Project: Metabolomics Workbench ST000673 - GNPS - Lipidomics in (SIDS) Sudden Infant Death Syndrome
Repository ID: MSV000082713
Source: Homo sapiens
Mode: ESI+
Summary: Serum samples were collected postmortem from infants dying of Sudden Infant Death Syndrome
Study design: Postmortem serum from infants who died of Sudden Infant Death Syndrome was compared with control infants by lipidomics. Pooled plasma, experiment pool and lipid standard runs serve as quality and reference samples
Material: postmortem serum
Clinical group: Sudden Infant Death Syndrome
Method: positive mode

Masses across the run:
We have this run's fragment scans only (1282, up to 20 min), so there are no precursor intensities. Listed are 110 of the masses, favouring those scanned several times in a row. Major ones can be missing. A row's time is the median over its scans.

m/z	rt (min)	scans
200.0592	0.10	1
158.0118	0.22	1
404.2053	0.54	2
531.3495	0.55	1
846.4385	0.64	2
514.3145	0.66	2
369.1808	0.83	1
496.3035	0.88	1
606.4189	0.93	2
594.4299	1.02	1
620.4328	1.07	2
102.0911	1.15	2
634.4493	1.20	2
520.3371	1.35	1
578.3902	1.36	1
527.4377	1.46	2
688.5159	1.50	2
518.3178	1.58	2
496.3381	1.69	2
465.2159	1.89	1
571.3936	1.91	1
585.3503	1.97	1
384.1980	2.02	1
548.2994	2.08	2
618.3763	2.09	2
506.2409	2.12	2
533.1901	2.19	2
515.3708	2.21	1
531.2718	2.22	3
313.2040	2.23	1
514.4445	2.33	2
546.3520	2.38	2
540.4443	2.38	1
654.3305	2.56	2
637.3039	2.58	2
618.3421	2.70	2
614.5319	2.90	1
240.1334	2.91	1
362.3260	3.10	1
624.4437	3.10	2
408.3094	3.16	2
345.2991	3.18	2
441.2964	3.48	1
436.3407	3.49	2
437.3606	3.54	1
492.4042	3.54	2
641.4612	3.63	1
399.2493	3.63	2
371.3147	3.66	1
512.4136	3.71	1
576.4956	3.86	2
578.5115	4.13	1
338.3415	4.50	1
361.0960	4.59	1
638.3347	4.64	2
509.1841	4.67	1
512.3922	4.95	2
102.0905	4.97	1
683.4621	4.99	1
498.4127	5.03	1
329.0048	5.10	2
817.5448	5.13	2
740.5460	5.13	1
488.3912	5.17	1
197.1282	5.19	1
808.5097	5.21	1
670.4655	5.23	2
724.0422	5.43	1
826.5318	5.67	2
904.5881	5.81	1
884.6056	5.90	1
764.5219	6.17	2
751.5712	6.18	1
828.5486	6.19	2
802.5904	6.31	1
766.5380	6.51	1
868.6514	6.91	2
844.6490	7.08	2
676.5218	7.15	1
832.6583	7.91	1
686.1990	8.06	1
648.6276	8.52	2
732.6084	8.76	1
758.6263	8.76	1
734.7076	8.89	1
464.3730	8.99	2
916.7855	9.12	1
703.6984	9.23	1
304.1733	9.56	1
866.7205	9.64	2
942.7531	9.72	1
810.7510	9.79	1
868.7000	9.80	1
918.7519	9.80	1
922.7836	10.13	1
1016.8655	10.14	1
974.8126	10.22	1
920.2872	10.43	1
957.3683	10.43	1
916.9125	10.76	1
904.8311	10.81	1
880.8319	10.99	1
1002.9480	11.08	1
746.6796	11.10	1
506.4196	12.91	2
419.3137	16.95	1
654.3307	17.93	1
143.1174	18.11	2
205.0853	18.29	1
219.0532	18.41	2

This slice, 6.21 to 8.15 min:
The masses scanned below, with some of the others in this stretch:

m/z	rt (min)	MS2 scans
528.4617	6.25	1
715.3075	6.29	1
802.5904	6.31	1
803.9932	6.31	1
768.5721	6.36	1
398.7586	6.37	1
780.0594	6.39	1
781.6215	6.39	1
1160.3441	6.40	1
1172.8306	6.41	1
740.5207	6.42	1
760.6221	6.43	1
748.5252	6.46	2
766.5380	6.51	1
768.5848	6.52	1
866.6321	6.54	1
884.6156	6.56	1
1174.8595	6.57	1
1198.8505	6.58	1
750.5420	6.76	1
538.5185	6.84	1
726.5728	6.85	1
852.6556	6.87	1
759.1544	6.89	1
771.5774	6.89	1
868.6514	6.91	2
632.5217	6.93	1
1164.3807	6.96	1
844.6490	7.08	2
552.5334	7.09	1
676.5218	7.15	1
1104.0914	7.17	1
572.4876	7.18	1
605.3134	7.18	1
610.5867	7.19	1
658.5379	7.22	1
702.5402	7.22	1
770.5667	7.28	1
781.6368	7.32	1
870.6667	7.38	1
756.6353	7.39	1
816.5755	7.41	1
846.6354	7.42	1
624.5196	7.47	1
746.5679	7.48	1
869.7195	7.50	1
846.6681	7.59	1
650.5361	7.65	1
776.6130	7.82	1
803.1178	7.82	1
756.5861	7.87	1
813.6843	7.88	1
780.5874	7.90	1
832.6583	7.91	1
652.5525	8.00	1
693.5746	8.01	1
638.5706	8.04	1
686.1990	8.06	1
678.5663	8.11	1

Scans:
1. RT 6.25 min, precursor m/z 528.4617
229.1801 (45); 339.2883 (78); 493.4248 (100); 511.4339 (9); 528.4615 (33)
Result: Fragments are those of a diacylglycerol. Mass fits DG 10:0_18:1, C31H58O5, as [M+NH4]+. Double-bond positions are not determined.
Annotated peaks: 229.1801 C13H25O3+ | 339.2883 C21H39O3+ | 493.4248 C31H57O4+ loss of H2O + NH3 | 511.4339 C31H59O5+ loss of NH3 | 528.4615 precursor

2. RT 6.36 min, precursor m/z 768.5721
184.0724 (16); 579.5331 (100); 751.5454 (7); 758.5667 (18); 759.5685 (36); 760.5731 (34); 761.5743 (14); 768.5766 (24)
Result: Fragments are those of a phosphatidylglycerol (or its isomer BMP). Mass fits PG 34:0, C40H79O10P, as [M+NH4]+.
Annotated peaks: 579.5331 C37H71O4+ | 751.5454 C40H80O10P+ loss of NH3 | 768.5766 precursor

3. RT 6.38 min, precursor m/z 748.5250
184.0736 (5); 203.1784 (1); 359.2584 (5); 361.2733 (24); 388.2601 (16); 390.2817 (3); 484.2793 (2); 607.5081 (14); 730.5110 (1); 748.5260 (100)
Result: Composition C43H75NO7P+; not identified further. (p = 1.00). Likely class: Glycerophospholipids.
Annotated peaks: 184.0736 C5H15NO4P+ | 203.1784 C15H23+ | 359.2584 C23H35O3+ | 361.2733 C23H37O3+ | 388.2601 C20H39NO4P+ | 484.2793 C25H43NO6P+ | 607.5081 C41H67O3+ | 748.5260 precursor

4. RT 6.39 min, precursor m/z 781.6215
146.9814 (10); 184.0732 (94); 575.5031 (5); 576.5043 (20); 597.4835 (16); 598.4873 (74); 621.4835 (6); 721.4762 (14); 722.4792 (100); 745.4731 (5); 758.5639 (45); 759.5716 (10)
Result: Composition C45H86N2O6P+; not identified further.

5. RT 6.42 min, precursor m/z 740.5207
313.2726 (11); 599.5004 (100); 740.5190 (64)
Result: Composition C41H75NO8P+; not identified further. (p = 1.00).
Annotated peaks: 313.2726 C19H37O3+ | 599.5004 C39H67O4+ | 740.5190 precursor

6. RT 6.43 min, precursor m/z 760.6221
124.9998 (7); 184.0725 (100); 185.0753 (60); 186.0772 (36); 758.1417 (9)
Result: Level 3: PC O-35:1 | C43H86NO7P | [M+H]+.
Annotated peaks: 124.9998 C2H6O4P+ | 184.0725 C5H15NO4P+

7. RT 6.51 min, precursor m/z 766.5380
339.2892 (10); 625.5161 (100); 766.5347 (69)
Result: phosphatidylethanolamine; PE 38:5; C43H76NO8P; [M+H]+.
Annotated peaks: 339.2892 C21H39O3+ | 766.5347 precursor

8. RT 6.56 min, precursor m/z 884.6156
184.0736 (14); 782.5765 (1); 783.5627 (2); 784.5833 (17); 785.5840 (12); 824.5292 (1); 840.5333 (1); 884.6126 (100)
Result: PC 44:9, C52H86NO8P, [M+H]+; phosphatidylcholine by its class-specific fragments.
Annotated peaks: 184.0736 C5H15NO4P+ | 785.5840 C48H82O6P+ loss of C4H5NO2 | 884.6126 precursor

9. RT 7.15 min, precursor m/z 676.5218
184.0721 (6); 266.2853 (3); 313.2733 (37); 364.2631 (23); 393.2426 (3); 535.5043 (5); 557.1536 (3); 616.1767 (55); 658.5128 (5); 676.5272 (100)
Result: Composition C37H75NO7P+; not identified further. (p = 0.96).
Annotated peaks: 184.0721 C5H15NO4P+ | 266.2853 C18H36N+ | 313.2733 C19H37O3+ | 658.5128 C37H73NO6P+ loss of H2O | 676.5272 precursor

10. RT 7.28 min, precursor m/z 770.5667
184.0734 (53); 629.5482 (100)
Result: Composition C43H81NO8P+; not identified further. (p = 1.00). Likely class: Glycerophospholipids.
Annotated peaks: 184.0734 C5H15NO4P+ | 629.5482 C41H73O4+

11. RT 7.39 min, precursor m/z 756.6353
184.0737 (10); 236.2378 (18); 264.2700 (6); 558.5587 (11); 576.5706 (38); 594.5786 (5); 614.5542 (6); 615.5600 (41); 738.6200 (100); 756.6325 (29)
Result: Ion C44H86NO8+, likely [M+H]+ of C44H85NO8; structure open. (p = 0.99). Likely class: Sphingolipids.
Annotated peaks: 236.2378 C16H30N+ | 264.2700 C18H34N+ | 558.5587 C38H72NO+ | 576.5706 C38H74NO2+ | 594.5786 C38H76NO3+ | 738.6200 C44H84NO7+ loss of H2O | 756.6325 precursor

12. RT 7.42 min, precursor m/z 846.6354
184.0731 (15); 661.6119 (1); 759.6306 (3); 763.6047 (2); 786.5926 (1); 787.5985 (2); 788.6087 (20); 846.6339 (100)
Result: [M+H]+ of PC O-42:7, C50H88NO7P (rule-based lipid annotation).
Annotated peaks: 184.0731 C5H15NO4P+ | 661.6119 C43H81O4+ | 763.6047 C49H82NO3P+• | 787.5985 C48H84O6P+ loss of C2H5NO | 788.6087 C48H85O6P+• | 846.6339 precursor

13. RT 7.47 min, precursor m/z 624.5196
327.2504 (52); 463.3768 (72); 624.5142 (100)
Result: Level 3: TG 34:2 | C37H66O6 | [M+NH4]+.
Annotated peaks: 463.3768 C29H51O4+ | 624.5142 precursor

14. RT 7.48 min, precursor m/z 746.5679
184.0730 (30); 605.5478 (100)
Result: Composition C41H81NO8P+; not identified further. (p = 1.00). Likely class: Glycerophospholipids.
Annotated peaks: 184.0730 C5H15NO4P+ | 605.5478 C39H73O4+

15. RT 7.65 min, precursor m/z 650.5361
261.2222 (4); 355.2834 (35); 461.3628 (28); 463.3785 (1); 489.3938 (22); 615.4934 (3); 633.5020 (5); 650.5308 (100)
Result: Lipid: TG 36:3 (C39H68O6, [M+NH4]+).
Annotated peaks: 261.2222 C18H29O+ | 355.2834 C21H39O4+ | 461.3628 C29H49O4+ | 463.3785 C29H51O4+ | 489.3938 C31H53O4+ | 650.5308 precursor

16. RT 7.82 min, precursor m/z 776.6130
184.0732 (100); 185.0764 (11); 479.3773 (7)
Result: Level 3: PC 35:0 | C43H86NO8P | [M+H]+.
Annotated peaks: 184.0732 C5H15NO4P+

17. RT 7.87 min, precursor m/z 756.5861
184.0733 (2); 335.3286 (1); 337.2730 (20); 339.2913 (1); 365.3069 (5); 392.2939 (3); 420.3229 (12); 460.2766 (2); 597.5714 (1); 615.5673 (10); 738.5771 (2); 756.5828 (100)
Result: Level 4: C43H83NO7P+.
Annotated peaks: 184.0733 C5H15NO4P+ | 337.2730 C21H37O3+ | 420.3229 C22H47NO4P+ | 615.5673 C41H75O3+ | 738.5771 C43H81NO6P+ loss of H2O | 756.5828 precursor

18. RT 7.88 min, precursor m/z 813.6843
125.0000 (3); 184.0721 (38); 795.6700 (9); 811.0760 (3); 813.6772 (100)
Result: sphingomyelin; SM 42:2;O2; C47H93N2O6P; [M+H]+.
Annotated peaks: 125.0000 C2H6O4P+ | 184.0721 C5H15NO4P+ | 795.6700 C47H92N2O5P+ loss of H2O | 813.6772 precursor

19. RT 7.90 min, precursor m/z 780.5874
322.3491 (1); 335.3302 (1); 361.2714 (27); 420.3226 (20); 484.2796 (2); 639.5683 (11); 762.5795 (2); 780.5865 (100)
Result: Ion C45H83NO7P+, likely [M+H]+ of C45H82NO7P; structure open. (p = 1.00). Likely class: Glycerophospholipids.
Annotated peaks: 335.3302 C23H43O+ | 361.2714 C23H37O3+ | 420.3226 C22H47NO4P+ | 484.2796 C25H43NO6P+ | 639.5683 C43H75O3+ | 762.5795 C45H81NO6P+ loss of H2O | 780.5865 precursor

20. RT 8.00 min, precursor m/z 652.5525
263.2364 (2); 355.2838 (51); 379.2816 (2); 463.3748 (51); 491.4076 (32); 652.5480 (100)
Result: [M+NH4]+ of TG 36:2, C39H70O6 (rule-based lipid annotation).
Annotated peaks: 263.2364 C18H31O+ | 355.2838 C21H39O4+ | 491.4076 C31H55O4+ | 652.5480 precursor

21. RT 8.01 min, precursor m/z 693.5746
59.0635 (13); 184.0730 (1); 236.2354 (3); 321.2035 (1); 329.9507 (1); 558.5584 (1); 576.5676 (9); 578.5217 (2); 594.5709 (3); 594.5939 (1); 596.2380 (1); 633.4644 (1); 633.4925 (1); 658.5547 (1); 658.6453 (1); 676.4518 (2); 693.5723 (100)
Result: Composition C41H77N2O6+; not identified further. This ion alone may not settle the call.

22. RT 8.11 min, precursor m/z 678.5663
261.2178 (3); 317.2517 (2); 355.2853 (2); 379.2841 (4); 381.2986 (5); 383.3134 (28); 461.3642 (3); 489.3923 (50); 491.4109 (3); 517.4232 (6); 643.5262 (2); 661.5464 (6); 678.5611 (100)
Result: triacylglycerol; TG 38:3; C41H72O6; [M+NH4]+.
Annotated peaks: 355.2853 C21H39O4+ | 379.2841 C23H39O4+ | 381.2986 C23H41O4+ | 383.3134 C23H43O4+ | 461.3642 C29H49O4+ | 489.3923 C31H53O4+ | 491.4109 C31H55O4+ | 517.4232 C33H57O4+ | 643.5262 C41H71O5+ loss of H2O + NH3 | 678.5611 precursor

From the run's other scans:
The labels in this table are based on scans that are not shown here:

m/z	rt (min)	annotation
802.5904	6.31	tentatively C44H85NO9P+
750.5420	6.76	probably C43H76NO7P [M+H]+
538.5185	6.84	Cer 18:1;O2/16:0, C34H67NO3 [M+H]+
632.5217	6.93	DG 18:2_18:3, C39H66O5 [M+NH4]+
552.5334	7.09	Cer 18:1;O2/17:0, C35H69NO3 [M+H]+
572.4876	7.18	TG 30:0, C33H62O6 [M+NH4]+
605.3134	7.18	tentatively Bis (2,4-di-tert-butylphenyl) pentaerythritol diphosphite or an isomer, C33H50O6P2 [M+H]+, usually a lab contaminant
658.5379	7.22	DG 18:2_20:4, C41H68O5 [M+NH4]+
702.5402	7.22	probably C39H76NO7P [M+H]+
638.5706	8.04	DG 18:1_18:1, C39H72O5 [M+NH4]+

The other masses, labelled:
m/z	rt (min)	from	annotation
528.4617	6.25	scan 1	DG 10:0_18:1, C31H58O5 [M+NH4]+
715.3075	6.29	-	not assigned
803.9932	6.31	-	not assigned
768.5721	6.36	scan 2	PG 34:0 or its isomer BMP, C40H79O10P [M+NH4]+
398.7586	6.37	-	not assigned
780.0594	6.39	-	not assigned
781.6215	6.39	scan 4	probably C45H86N2O6P+
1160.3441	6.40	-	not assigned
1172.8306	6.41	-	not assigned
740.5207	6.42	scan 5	C41H75NO8P+
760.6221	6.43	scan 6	PC O-35:1, C43H86NO7P [M+H]+
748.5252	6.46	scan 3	C43H75NO7P+
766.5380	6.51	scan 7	PE 38:5, C43H76NO8P [M+H]+
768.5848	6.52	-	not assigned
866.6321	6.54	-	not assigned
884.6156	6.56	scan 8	PC 44:9, C52H86NO8P [M+H]+
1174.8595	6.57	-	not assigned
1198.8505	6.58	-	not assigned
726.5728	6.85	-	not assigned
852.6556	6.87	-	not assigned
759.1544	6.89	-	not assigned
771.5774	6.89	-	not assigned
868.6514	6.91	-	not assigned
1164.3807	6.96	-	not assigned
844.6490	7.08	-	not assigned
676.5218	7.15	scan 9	C37H75NO7P+
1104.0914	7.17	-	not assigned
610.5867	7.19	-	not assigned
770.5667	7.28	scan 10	C43H81NO8P+
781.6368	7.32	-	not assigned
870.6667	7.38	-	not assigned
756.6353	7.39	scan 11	probably C44H85NO8 [M+H]+
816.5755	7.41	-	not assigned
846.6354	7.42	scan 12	PC O-42:7, C50H88NO7P [M+H]+
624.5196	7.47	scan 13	TG 34:2, C37H66O6 [M+NH4]+
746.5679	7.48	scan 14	C41H81NO8P+
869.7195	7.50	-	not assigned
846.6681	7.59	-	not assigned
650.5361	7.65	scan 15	TG 36:3, C39H68O6 [M+NH4]+
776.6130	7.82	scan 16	PC 35:0, C43H86NO8P [M+H]+
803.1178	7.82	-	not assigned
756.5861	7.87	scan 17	C43H83NO7P+
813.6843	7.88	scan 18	SM 42:2;O2, C47H93N2O6P [M+H]+
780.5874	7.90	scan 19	probably C45H82NO7P [M+H]+
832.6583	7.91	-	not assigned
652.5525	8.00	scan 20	TG 36:2, C39H70O6 [M+NH4]+
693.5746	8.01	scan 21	probably C41H77N2O6+
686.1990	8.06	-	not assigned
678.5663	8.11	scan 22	TG 38:3, C41H72O6 [M+NH4]+